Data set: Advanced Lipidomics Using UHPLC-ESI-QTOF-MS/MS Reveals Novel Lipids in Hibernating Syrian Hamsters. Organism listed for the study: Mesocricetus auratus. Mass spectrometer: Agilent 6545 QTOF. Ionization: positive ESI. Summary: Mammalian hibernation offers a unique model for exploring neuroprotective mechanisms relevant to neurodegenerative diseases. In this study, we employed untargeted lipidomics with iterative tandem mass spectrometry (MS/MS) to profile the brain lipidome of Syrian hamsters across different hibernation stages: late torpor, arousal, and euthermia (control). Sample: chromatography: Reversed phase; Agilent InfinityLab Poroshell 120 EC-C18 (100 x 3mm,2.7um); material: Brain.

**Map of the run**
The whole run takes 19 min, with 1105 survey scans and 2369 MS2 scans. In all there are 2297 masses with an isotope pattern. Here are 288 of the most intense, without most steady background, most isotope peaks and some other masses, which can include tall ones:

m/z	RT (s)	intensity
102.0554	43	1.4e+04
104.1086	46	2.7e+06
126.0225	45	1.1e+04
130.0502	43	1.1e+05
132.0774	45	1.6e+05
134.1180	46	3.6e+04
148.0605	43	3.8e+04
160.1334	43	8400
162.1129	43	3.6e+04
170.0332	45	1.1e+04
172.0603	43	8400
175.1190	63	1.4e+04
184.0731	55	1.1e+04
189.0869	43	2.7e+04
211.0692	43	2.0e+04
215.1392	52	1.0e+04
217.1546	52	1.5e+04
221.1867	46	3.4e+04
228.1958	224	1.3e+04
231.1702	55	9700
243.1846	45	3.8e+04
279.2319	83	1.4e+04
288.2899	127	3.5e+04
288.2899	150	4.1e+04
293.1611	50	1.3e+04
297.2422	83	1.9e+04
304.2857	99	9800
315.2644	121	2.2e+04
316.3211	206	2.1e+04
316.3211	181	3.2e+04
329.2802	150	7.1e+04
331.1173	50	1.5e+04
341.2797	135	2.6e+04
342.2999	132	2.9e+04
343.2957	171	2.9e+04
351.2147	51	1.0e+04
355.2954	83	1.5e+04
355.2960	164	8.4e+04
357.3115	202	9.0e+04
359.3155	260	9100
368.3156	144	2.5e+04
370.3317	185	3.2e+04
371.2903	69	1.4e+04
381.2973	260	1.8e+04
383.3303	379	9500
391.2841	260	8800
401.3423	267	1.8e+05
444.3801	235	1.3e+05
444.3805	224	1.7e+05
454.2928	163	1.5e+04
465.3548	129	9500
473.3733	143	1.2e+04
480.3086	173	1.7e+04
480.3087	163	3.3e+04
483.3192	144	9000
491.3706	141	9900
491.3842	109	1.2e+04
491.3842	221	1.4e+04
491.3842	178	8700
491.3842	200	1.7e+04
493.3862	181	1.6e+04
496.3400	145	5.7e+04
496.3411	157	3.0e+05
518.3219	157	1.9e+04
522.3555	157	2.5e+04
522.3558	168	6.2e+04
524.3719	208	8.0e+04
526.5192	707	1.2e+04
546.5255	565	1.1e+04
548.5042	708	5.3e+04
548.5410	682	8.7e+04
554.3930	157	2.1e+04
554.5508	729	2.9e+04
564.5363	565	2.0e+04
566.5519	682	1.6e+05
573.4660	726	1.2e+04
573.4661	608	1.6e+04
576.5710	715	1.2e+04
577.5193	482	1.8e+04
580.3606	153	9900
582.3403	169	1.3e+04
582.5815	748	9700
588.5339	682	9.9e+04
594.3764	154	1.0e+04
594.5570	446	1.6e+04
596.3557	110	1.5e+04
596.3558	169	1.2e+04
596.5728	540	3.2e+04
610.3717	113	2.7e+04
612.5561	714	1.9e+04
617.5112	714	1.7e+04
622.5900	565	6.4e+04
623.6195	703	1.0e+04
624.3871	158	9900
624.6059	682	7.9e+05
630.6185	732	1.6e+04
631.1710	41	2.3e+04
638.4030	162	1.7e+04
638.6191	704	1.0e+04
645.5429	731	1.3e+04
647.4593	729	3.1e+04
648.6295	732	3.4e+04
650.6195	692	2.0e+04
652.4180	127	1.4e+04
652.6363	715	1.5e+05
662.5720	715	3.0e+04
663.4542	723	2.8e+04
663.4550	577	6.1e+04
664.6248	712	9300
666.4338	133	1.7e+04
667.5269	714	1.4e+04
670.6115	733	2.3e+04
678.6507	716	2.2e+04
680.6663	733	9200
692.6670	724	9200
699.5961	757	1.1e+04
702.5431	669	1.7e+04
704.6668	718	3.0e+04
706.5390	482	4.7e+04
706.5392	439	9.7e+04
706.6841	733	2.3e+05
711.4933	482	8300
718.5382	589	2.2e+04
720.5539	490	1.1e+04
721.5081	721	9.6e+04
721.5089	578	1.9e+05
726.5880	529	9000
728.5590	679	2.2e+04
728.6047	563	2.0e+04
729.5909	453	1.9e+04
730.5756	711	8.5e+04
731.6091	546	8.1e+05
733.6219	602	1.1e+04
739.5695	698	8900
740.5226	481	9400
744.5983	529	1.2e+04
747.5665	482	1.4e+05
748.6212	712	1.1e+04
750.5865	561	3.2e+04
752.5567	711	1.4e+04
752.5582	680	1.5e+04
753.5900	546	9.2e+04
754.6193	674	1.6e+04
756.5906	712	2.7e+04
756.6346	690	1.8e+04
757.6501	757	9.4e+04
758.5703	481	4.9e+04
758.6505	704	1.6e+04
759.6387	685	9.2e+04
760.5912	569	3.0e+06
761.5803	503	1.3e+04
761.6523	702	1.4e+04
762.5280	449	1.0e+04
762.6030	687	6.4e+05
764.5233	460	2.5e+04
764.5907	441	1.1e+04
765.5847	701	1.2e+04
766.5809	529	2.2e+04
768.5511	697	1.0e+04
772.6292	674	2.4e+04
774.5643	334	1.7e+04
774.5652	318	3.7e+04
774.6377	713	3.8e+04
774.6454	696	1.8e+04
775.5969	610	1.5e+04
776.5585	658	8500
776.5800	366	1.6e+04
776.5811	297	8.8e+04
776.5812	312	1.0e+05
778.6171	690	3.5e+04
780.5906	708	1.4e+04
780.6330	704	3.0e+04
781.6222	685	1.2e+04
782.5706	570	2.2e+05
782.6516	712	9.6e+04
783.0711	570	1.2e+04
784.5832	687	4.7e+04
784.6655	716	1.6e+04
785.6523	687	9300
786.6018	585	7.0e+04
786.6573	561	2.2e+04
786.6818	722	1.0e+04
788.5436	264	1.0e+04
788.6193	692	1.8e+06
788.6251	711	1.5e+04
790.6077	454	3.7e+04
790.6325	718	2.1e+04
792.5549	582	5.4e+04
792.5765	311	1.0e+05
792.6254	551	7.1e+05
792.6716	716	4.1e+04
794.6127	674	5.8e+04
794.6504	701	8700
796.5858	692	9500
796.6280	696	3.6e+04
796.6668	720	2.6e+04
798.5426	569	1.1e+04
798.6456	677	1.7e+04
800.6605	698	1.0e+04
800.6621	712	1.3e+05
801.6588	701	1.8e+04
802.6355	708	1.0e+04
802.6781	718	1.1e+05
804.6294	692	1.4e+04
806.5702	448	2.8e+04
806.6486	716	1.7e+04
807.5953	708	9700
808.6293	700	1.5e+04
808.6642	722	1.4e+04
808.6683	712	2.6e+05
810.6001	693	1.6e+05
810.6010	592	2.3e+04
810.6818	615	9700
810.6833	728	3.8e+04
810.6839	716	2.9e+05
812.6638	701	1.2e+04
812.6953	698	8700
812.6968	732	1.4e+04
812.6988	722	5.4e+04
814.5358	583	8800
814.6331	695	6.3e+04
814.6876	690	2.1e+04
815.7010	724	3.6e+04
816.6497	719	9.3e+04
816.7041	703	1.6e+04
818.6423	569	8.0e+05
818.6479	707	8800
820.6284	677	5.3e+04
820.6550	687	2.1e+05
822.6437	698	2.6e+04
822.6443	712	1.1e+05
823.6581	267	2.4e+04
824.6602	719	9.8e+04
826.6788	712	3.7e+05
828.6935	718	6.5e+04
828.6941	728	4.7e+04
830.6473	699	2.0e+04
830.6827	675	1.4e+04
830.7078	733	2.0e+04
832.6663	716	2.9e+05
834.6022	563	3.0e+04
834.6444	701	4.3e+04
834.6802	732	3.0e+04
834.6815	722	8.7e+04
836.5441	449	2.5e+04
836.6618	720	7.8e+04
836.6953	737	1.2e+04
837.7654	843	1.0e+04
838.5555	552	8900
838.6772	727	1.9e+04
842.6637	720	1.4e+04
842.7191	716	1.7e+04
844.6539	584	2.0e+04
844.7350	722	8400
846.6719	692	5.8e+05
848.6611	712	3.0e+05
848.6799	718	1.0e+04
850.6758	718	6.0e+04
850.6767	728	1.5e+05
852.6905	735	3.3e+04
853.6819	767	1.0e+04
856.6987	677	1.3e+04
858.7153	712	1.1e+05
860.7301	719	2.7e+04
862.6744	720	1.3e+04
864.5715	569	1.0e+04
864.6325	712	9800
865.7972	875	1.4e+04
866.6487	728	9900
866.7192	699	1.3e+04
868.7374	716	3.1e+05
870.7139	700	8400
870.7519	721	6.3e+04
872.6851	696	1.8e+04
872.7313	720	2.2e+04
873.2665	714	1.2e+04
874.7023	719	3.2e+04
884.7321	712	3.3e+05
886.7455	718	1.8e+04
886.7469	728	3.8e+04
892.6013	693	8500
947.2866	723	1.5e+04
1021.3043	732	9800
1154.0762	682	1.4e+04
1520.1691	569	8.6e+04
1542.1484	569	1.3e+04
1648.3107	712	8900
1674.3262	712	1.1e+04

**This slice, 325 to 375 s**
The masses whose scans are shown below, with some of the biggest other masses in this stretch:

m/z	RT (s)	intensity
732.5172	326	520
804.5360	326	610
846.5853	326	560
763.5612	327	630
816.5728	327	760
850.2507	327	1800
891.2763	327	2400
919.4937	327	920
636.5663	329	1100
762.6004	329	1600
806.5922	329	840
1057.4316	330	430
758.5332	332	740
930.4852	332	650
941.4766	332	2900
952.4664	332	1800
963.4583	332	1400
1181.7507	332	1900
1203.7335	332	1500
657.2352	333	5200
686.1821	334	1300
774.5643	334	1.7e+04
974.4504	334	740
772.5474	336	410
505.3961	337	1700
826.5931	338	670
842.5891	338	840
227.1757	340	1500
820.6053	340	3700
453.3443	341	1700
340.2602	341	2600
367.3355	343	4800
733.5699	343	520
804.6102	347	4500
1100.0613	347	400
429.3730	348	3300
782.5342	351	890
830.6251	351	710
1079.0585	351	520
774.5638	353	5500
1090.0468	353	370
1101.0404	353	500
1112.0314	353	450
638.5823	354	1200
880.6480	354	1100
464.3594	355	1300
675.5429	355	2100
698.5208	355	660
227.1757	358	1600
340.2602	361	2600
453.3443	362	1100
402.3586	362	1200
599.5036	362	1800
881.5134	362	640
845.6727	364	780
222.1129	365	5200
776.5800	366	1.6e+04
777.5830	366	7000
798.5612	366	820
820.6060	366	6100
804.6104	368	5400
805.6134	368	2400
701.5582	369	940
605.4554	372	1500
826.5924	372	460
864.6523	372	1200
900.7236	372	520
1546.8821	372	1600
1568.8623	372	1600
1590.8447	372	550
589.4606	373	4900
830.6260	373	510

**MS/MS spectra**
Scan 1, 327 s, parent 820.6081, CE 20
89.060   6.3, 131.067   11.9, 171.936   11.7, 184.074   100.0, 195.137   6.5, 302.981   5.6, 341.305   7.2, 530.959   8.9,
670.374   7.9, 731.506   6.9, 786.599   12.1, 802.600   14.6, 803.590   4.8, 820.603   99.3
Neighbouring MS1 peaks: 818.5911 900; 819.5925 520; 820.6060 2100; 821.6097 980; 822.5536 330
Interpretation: Probably PC 36:1;O2, C44H86NO10P, as [M+H]+. (p = 0.74).
Fragment ions: 184.074 C5H15NO4P+ | 195.137 C12H19O2+ | 341.305 C21H41O3+ | 820.603 C44H87NO10P+ precursor

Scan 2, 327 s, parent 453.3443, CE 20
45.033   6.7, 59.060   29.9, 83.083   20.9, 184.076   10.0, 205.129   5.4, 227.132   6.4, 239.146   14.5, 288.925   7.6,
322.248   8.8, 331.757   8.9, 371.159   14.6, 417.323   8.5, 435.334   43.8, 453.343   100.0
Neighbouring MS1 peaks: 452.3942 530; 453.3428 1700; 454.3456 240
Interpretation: Low-mass fragments fit 59.060 C2H7N2+, 45.033 C2H5O+.

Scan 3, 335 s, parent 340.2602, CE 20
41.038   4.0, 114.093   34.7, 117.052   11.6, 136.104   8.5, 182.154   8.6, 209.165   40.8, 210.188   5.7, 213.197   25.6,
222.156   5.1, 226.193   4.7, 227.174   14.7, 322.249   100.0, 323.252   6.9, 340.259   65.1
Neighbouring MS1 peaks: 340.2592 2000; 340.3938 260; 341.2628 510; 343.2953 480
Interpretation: Tentative composition C18H34N3O3+. This spectrum alone may not be enough to confirm it. (p = 0.76).
Candidates for C18H33N3O3 [M+H]+, with the chance of each: O=C1CCCCCNC(=O)CCCCCNC(=O)CCCCCN1 (0.43) | other (0.57)
Fragment ions: 182.154 C11H20NO+ (loss of C7H14N2O2) | 209.165 C12H21N2O+ (loss of C6H13NO2) | 213.197 C12H25N2O+ (loss of C6H9NO2) | 322.249 C18H32N3O2+ (loss of H2O) | 340.259 C18H34N3O3+ precursor

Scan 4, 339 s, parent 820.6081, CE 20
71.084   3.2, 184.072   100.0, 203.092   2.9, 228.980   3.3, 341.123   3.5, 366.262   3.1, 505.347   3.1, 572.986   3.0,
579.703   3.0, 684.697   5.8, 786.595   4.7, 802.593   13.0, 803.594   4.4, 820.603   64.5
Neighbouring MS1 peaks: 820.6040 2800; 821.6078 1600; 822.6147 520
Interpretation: Probably PC 36:1;O2, C44H86NO10P, as [M+H]+. This scan alone may not settle the call. (p = 0.74).
Fragment ions: 184.072 C5H15NO4P+ | 802.593 C44H85NO9P+ (loss of H2O) | 820.603 C44H87NO10P+ precursor

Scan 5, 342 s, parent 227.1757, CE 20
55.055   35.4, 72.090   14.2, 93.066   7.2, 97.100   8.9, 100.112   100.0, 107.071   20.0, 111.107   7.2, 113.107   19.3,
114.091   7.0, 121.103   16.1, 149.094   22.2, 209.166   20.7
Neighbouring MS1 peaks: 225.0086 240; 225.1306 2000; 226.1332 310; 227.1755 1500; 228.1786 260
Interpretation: Tentative composition C12H23N2O2+. (p = 0.75).
Fragment ions: 55.055 C4H7+ (loss of C8H16N2O2) | 93.066 C2H9N2O2+ (loss of C10H14) | 100.112 C6H14N+ (loss of C6H9NO2) | 113.107 C6H13N2+ (loss of C6H10O2) | 114.091 C6H12NO+ (loss of C6H11NO)

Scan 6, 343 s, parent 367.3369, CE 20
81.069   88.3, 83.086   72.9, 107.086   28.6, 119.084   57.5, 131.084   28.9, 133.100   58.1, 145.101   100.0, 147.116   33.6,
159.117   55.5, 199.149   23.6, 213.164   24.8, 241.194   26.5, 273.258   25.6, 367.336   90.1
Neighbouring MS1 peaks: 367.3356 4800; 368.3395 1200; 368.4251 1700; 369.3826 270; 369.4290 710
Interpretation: Ion formula C27H43+; adduct and structure open. (p = 0.99). Likely class: Steroids and steroid derivatives.
Candidates, with the chance of each: 4beta-hydroxy-cholesterol (LMST01010014), CC(C)CCCC(C)C1CCC2C3CC=C4C(O)C(O)CCC4(C)C3CCC12C as [M+H-2H2O]+ (0.15) | CC(C)CCCC(C)C1CCC2C3C=CC4=CC=CCC4(C)C3CCC12C as [M+H]+ (0.05) | 7alpha-Hydroxycholesterol, CC(C)CCCC(C)C1CCC2C3C(O)C=C4CC(O)CCC4(C)C3CCC12C as [M+H-2H2O]+ (0.04) | other (0.76)
Fragment ions: 81.069 C6H9+ | 83.086 C6H11+ | 107.086 C8H11+ | 119.084 C9H11+ | 133.100 C10H13+ | 145.101 C11H13+ | 147.116 C11H15+ | 159.117 C12H15+ | 199.149 C15H19+ (loss of C12H24) | 213.164 C16H21+ (loss of C11H22) | 273.258 C20H33+ (loss of C7H10) | 367.336 C27H43+ precursor

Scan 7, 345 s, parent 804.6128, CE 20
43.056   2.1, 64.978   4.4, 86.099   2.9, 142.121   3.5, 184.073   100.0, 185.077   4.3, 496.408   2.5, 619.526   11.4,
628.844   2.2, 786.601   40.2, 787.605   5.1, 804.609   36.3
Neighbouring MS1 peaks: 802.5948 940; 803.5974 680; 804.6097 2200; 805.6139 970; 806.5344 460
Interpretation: Ion C44H87NO9P+, likely [M+H]+ of C44H86NO9P; structure open. (p = 0.82). Likely class: Glycerophospholipids.
Fragment ions: 184.073 C5H15NO4P+ | 786.601 C44H85NO8P+ (loss of H2O) | 804.609 C44H87NO9P+ precursor

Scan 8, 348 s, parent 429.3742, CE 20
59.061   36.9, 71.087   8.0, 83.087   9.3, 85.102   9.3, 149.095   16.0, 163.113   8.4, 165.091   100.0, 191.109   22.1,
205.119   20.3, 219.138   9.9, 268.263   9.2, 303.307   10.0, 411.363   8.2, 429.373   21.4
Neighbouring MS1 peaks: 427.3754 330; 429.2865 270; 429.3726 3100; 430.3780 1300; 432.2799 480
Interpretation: Ion formula C29H49O2+; adduct and structure open. (p = 0.98).
Fragment ions: 149.095 C10H13O+ | 165.091 C10H13O2+ | 219.138 C14H19O2+ | 429.373 C29H49O2+ precursor

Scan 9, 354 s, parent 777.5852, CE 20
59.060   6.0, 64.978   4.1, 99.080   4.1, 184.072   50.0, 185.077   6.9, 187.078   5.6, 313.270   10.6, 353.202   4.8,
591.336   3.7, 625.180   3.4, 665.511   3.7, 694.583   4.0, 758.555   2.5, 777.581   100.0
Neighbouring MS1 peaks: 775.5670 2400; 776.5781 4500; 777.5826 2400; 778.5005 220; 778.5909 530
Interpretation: Ion formula C42H83NO9P+; adduct and structure open. (p = 0.96) Likely class: Glycerophospholipids. The selected precursor is its M+1 isotope peak.

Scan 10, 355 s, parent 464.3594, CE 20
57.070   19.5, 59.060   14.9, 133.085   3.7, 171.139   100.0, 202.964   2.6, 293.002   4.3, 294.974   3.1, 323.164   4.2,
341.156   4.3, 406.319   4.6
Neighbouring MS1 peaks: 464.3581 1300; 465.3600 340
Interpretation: Tentative composition C24H50NO7+. This spectrum alone may not be enough to confirm it. (p = 0.81).
Candidates for C24H46O7 [M+NH4]+, with the chance of each: Tetraethylene glycol di(2-ethylhexanoate), CCCCC(CC)C(=O)OCCOCCOCCOCCOC(=O)C(CC)CCCC (0.48) | 2-[2-[2-(2-octanoyloxyethoxy)ethoxy]ethoxy]ethyl octanoate, CCCCCCCC(=O)OCCOCCOCCOCCOC(=O)CCCCCCC (0.03) | other (0.49)
Fragment ions: 57.070 C4H9+ | 171.139 C10H19O2+

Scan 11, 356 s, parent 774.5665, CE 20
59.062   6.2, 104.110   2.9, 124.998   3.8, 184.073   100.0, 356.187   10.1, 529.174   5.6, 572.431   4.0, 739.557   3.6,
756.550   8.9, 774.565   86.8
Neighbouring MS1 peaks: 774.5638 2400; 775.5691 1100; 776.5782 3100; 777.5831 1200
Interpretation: Probably PC 34:2;O, C42H80NO9P, as [M+H]+. (p = 0.84).
Fragment ions: 184.073 C5H15NO4P+ | 774.565 C42H81NO9P+ precursor

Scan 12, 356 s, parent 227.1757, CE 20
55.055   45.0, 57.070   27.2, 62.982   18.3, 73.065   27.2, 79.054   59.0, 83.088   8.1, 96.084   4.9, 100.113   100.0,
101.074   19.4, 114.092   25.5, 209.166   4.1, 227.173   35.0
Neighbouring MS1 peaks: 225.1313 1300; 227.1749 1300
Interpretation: Ion formula C12H23N2O2+; adduct and structure open. This scan alone may not settle the call. (p = 0.91).
Fragment ions: 57.070 C4H9+ (loss of C8H14N2O2) | 73.065 C4H9O+ (loss of C8H14N2O) | 79.054 C6H7+ (loss of C6H16N2O2) | 100.113 C6H14N+ (loss of C6H9NO2) | 114.092 C6H12NO+ (loss of C6H11NO) | 227.173 C12H23N2O2+ precursor

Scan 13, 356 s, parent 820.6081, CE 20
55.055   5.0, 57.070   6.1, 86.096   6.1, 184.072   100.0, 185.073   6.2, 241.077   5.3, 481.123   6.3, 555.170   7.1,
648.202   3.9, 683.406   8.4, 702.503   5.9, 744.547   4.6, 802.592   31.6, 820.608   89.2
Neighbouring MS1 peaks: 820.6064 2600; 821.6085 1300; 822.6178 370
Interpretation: Probably PC 36:1;O2, C44H87NO10P, as [M]+. (p = 0.71).
Fragment ions: 57.070 C4H9+ | 86.096 C5H12N+ | 184.072 C5H15NO4P+ | 702.503 C38H73NO8P+ (loss of C6H14O2) | 802.592 C44H85NO9P+ (loss of H2O) | 820.608 C44H87NO10P+ precursor

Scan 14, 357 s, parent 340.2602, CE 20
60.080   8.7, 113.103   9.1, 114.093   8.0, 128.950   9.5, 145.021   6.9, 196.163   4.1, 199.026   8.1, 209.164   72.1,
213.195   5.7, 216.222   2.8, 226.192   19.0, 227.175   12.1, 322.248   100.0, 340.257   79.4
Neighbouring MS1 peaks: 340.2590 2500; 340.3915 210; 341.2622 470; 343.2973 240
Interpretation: Ion C18H34N3O3+, likely [M+H]+ of C18H33N3O3; structure open. (p = 0.81).
Candidates for C18H33N3O3 [M+H]+, with the chance of each: O=C1CCCCCNC(=O)CCCCCNC(=O)CCCCCN1 (0.20) | O=C1CCCCCNC(=O)CCCCC(=O)NCCCCCCN1 (in silico) (0.15) | other (0.65)
Fragment ions: 60.080 C3H10N+ | 209.164 C12H21N2O+ (loss of C6H13NO2) | 213.195 C12H25N2O+ (loss of C6H9NO2) | 227.175 C12H23N2O2+ (loss of C6H11NO) | 322.248 C18H32N3O2+ (loss of H2O) | 340.257 C18H34N3O3+ precursor

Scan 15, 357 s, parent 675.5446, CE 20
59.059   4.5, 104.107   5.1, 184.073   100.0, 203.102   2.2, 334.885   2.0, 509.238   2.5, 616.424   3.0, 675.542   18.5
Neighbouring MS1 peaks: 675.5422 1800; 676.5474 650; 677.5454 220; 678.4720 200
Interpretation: sphingomyelin; SM 32:1;O2; C37H75N2O6P; [M+H]+.
Fragment ions: 104.107 C5H14NO+ | 184.073 C5H15NO4P+ | 675.542 C37H76N2O6P+ precursor

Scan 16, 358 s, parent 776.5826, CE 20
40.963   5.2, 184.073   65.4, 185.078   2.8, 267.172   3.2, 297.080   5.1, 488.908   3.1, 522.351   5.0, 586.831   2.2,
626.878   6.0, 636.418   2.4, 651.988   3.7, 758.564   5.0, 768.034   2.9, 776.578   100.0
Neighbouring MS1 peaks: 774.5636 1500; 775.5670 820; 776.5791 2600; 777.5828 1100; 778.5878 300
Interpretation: Tentative composition C42H83NO9P+. (p = 0.69).
Fragment ions: 184.073 C5H15NO4P+ | 267.172 C12H28O4P+ | 776.578 C42H83NO9P+ precursor

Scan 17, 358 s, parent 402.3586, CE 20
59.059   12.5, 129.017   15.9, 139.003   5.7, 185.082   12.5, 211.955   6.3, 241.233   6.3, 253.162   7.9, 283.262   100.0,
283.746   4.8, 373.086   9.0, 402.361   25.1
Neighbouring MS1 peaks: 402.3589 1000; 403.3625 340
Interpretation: Tentative composition C23H48NO4+. This spectrum alone may not be enough to confirm it. (p = 0.60).
Fragment ions: 283.262 C18H35O2+ (loss of C5H13NO2) | 402.361 C23H48NO4+ precursor

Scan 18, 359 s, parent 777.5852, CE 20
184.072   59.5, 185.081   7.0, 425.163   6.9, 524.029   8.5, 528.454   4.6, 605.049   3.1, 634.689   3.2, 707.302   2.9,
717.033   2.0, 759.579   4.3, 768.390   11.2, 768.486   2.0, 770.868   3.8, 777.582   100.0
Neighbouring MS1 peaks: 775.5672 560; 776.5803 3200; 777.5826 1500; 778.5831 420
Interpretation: Tentatively the lipid PC 34:1;O (C42H82NO9P, [M+H]+). The selected precursor is its M+1 isotope peak. (p = 0.69)

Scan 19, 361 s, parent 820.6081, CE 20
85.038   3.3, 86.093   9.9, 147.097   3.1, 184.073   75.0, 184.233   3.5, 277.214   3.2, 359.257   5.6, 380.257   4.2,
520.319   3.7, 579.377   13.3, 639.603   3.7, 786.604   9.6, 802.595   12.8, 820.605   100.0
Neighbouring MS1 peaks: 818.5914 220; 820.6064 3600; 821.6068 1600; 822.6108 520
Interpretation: Tentatively the lipid PC 36:1;O2 (C44H87NO10P, [M]+). This scan alone may not settle the call. (p = 0.66).
Fragment ions: 184.073 C5H15NO4P+ | 359.257 C23H35O3+ | 802.595 C44H85NO9P+ (loss of H2O) | 820.605 C44H87NO10P+ precursor

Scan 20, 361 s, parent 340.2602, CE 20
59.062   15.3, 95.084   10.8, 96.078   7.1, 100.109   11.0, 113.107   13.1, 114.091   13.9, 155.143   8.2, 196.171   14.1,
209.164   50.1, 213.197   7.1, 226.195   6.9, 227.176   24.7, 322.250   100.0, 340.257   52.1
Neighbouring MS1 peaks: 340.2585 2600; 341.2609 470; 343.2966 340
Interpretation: Low-mass fragments fit 114.091 C6H12NO+, 113.107 C6H13N2+.

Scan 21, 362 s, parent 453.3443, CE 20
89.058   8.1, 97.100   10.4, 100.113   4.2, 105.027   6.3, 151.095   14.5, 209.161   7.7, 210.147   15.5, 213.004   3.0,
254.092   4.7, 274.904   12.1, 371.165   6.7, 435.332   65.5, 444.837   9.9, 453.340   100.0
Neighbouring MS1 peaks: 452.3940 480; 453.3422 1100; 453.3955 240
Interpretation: Neutral losses: H2O to 435.332. Formula candidates: C24H45N4O4+ 0.68. Top candidate: [M+H]+ of C24H44N4O4. Assuming C24H45N4O4+: fragment formulas: 435.332 C24H43N4O3+, 209.161 C7H21N4O3+, 100.113 C6H14N+.

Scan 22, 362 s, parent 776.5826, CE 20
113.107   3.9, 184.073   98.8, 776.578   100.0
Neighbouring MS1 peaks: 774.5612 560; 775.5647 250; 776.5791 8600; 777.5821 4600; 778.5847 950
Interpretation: Probably PC 34:1;O, C42H82NO9P, as [M+H]+. (p = 0.74).
Fragment ions: 184.073 C5H15NO4P+ | 776.578 C42H83NO9P+ precursor

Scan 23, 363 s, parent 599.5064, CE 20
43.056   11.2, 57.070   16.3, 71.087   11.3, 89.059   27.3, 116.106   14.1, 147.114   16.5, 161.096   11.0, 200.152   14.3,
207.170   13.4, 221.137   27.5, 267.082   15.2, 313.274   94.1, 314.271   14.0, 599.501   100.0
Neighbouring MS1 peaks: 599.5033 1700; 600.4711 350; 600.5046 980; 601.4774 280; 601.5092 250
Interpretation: Low-mass fragments fit 89.059 C4H9O2+, 57.070 C4H9+. Possible markers: 89.059 (polyethylene glycol unit).

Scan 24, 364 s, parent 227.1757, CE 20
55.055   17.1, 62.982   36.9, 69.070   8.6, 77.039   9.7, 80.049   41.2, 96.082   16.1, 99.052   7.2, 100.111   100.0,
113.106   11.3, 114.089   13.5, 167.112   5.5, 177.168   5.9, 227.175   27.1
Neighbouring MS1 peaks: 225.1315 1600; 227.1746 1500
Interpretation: Tentative composition C12H23N2O2+. (p = 0.55).
Fragment ions: 69.070 C5H9+ (loss of C7H14N2O2) | 77.039 C6H5+ | 80.049 C5H6N+ (loss of C7H17NO2) | 96.082 C6H10N+ (loss of C6H13NO2) | 100.111 C6H14N+ (loss of C6H9NO2) | 227.175 C12H23N2O2+ precursor

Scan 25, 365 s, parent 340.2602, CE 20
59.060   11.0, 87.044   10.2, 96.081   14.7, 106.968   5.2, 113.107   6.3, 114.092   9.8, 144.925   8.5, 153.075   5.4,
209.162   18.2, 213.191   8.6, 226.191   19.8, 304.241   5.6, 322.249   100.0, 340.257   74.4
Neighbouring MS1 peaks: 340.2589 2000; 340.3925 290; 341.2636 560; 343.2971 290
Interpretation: Neutral losses: H2O to 322.249. Formula candidates: C18H34N3O3+ 0.91. Top candidate: [M+H]+ of C18H33N3O3. Assuming C18H34N3O3+: assigned ions: 322.249 C18H32N3O2+, 226.191 C12H24N3O+, 113.107 C6H13N2+, 96.081 C6H10N+, 87.044 C4H7O2+, 59.060 C2H7N2+.

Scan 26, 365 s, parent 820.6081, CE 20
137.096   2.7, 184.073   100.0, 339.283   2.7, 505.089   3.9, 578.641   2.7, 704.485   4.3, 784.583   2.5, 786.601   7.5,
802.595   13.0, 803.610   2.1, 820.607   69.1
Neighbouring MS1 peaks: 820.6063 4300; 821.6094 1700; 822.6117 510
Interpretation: Ion C44H87NO10P+, likely [M+H]+ of C44H86NO10P; structure open. (p = 0.85). Likely class: Glycerophospholipids.
Fragment ions: 184.073 C5H15NO4P+ | 704.485 C37H71NO9P+ (loss of C7H16O) | 802.595 C44H85NO9P+ (loss of H2O) | 820.607 C44H87NO10P+ precursor

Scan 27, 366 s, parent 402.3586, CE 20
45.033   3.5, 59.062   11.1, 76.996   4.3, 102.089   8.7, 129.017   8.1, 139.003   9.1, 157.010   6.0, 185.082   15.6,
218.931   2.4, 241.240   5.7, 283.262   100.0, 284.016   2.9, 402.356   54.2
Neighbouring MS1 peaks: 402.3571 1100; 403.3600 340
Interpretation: Tentative composition C23H48NO4+. This spectrum alone may not be enough to confirm it. (p = 0.58).
Fragment ions: 283.262 C18H35O2+ (loss of C5H13NO2) | 402.356 C23H48NO4+ precursor

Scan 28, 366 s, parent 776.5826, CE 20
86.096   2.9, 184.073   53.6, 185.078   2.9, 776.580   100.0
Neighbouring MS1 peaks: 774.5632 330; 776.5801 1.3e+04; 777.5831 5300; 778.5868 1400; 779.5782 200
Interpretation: Probably PC 34:1;O, C42H82NO9P, as [M+H]+. (p = 0.74).
Fragment ions: 86.096 C5H12N+ | 184.073 C5H15NO4P+ | 776.580 C42H83NO9P+ precursor

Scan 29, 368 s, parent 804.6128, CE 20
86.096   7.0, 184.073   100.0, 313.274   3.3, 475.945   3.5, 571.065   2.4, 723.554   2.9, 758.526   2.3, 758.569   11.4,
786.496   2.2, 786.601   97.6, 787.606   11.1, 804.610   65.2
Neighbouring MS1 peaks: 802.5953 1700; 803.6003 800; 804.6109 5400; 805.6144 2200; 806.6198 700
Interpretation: Ion C44H87NO9P+, likely [M+H]+ of C44H86NO9P; structure open. (p = 0.80). Likely class: Glycerophospholipids.
Fragment ions: 86.096 C5H12N+ | 184.073 C5H15NO4P+ | 758.569 C42H81NO8P+ (loss of C2H6O) | 786.601 C44H85NO8P+ (loss of H2O) | 804.610 C44H87NO9P+ precursor

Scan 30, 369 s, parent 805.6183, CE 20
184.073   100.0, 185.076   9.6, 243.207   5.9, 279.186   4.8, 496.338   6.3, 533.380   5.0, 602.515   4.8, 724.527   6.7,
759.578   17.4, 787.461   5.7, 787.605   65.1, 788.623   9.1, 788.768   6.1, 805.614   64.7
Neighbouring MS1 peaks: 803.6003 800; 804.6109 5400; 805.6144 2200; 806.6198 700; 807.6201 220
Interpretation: Tentatively the lipid PC 36:1;O (C44H86NO9P, [M+H]+). The selected precursor is its M+1 isotope peak. (p = 0.78)

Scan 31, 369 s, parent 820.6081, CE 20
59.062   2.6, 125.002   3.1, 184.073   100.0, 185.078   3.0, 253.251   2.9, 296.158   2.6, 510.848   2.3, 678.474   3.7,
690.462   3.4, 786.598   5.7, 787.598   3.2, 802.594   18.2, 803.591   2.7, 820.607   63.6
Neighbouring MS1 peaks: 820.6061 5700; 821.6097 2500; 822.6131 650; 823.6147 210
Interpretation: Ion C44H87NO10P+, likely [M+H]+ of C44H86NO10P; structure open. (p = 0.80). Likely class: Glycerophospholipids. This scan alone may not settle the call.
Fragment ions: 184.073 C5H15NO4P+ | 802.594 C44H85NO9P+ (loss of H2O) | 820.607 C44H87NO10P+ precursor

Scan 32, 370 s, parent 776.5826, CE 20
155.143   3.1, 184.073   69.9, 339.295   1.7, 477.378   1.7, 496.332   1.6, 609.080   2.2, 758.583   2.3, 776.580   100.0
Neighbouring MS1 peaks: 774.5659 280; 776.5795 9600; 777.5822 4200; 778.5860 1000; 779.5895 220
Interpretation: Tentatively the lipid PC 34:1;O (C42H82NO9P, [M+H]+). This scan alone may not settle the call. (p = 0.69).
Fragment ions: 155.143 C10H19O+ | 184.073 C5H15NO4P+ | 776.580 C42H83NO9P+ precursor

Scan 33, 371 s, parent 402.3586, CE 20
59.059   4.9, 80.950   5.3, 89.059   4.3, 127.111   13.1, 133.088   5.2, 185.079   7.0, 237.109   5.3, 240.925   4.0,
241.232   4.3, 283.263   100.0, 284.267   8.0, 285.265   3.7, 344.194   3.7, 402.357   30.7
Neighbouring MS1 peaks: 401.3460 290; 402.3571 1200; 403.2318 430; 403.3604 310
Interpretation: Formula candidates: C23H48NO4+ 0.64. Assuming C23H48NO4+: peaks explained: 283.263 C18H35O2+, 127.111 C8H15O+.

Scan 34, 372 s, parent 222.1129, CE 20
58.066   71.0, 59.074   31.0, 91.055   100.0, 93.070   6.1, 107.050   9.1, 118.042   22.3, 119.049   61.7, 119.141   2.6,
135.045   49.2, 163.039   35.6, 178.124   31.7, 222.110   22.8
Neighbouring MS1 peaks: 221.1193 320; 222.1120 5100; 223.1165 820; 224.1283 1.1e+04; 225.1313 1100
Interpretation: Ion formula C12H16NO3+; adduct and structure open. This scan alone may not settle the call. (p = 0.98).
Fragment ions: 58.066 C3H8N+ (loss of C9H8O3) | 91.055 C7H7+ (loss of C5H9NO3) | 93.070 C7H9+ (loss of C5H7NO3) | 107.050 C7H7O+ (loss of C5H9NO2) | 118.042 C8H6O+• | 119.049 C8H7O+ (loss of C4H9NO2) | 163.039 C9H7O3+ (loss of C3H9N) | 222.110 C12H16NO3+ precursor

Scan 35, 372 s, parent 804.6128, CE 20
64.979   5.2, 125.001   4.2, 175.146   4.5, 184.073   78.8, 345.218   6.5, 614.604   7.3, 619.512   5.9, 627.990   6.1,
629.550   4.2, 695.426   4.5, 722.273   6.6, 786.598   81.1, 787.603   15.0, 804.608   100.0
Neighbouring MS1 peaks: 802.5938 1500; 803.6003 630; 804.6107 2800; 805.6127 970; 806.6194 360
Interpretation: Tentatively the lipid PC 36:1;O (C44H86NO9P, [M+H]+). (p = 0.58).
Fragment ions: 184.073 C5H15NO4P+ | 345.218 C18H34O4P+ | 629.550 C41H73O4+ | 786.598 C44H85NO8P+ (loss of H2O) | 804.608 C44H87NO9P+ precursor

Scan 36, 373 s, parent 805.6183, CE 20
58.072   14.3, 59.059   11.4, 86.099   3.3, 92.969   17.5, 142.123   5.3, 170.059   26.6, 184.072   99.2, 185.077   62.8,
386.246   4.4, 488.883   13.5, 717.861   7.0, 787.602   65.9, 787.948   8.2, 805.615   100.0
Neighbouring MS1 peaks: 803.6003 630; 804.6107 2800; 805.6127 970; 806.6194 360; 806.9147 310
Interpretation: Ion formula C44H87NO9P+; adduct and structure open. The selected precursor is its M+1 isotope peak.

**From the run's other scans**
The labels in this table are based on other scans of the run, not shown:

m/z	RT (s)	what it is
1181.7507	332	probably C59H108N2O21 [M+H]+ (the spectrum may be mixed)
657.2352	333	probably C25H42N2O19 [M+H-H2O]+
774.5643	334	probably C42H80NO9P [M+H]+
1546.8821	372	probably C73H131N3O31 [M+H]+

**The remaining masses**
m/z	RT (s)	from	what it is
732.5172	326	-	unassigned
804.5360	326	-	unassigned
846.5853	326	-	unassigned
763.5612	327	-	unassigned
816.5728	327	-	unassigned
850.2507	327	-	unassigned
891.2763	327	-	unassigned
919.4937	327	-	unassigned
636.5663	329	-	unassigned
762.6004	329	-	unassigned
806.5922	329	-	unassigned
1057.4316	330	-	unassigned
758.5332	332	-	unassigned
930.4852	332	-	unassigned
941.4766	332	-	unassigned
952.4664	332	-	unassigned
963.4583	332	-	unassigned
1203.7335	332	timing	probably [M+Na]+ of the molecule that gives 1181.7507 (C59H108N2O21)
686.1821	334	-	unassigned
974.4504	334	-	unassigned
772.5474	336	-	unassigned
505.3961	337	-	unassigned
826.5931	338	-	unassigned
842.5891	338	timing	probably [M+Na]+ of the molecule that gives 820.6053 (likely PC 36:1;O2)
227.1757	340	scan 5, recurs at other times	tentatively C12H23N2O2+ (perhaps background, or a peak's tail)
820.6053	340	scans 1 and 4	likely PC 36:1;O2, C44H86NO10P [M+H]+
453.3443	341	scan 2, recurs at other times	unassigned (perhaps background, or a peak's tail)
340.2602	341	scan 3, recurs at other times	tentatively C18H34N3O3+ (perhaps background, or a peak's tail)
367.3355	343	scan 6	C27H43+
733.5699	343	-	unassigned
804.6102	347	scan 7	probably C44H86NO9P [M+H]+
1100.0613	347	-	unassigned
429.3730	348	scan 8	C29H49O2+
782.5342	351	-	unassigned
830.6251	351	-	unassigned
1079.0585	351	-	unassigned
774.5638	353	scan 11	likely PC 34:2;O, C42H80NO9P [M+H]+
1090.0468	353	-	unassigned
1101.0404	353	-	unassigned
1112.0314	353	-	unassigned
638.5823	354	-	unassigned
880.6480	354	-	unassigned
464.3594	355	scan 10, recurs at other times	tentatively C24H50NO7+ (perhaps background, or a peak's tail)
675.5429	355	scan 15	SM 32:1;O2, C37H75N2O6P [M+H]+
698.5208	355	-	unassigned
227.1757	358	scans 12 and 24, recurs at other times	probably C12H23N2O2+ (perhaps background, or a peak's tail)
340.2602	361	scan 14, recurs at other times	probably C18H33N3O3 [M+H]+ (perhaps background, or a peak's tail)
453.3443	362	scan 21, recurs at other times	unassigned (perhaps background, or a peak's tail)
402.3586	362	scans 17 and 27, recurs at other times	tentatively C23H48NO4+ (perhaps background, or a peak's tail)
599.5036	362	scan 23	unassigned
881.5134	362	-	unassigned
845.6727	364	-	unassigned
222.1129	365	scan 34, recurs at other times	probably C12H16NO3+ (perhaps background, or a peak's tail)
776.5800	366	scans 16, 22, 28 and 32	likely PC 34:1;O, C42H82NO9P [M+H]+
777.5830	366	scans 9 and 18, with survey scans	probably an isotope peak of 776.5800
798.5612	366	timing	probably [M+Na]+ of the molecule that gives 776.5800 (likely PC 34:1;O)
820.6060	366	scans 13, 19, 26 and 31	likely PC 36:1;O2, C44H87NO10P [M]+
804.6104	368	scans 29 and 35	tentatively PC 36:1;O, C44H86NO9P [M+H]+
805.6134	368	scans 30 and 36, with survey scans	probably an isotope peak of 804.6104
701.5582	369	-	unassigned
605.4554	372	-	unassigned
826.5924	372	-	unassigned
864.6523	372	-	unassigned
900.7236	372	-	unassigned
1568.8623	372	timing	probably [M+Na]+ of the molecule that gives 1546.8821 (C73H131N3O31)
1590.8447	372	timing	probably [M+2Na-H]+ of the molecule that gives 1546.8821 (C73H131N3O31)
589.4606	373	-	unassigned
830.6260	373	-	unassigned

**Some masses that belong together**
- At 332 s, 2 masses probably come from one molecule, C59H108N2O21: 1181.7507 [M+H]+ and 1203.7335 [M+Na]+.
- At 340 s, 2 masses probably come from one molecule, likely PC 36:1;O2 (C44H86NO10P): 820.6053 [M+H]+ and 842.5891 [M+Na]+.
- At 366 s, 2 masses probably come from one molecule, likely PC 34:1;O (C42H82NO9P): 776.5800 [M+H]+ and 798.5612 [M+Na]+.
- At 372 s, 3 masses probably come from one molecule, C73H131N3O31: 1546.8821 [M+H]+, 1568.8623 [M+Na]+ and 1590.8447 [M+2Na-H]+.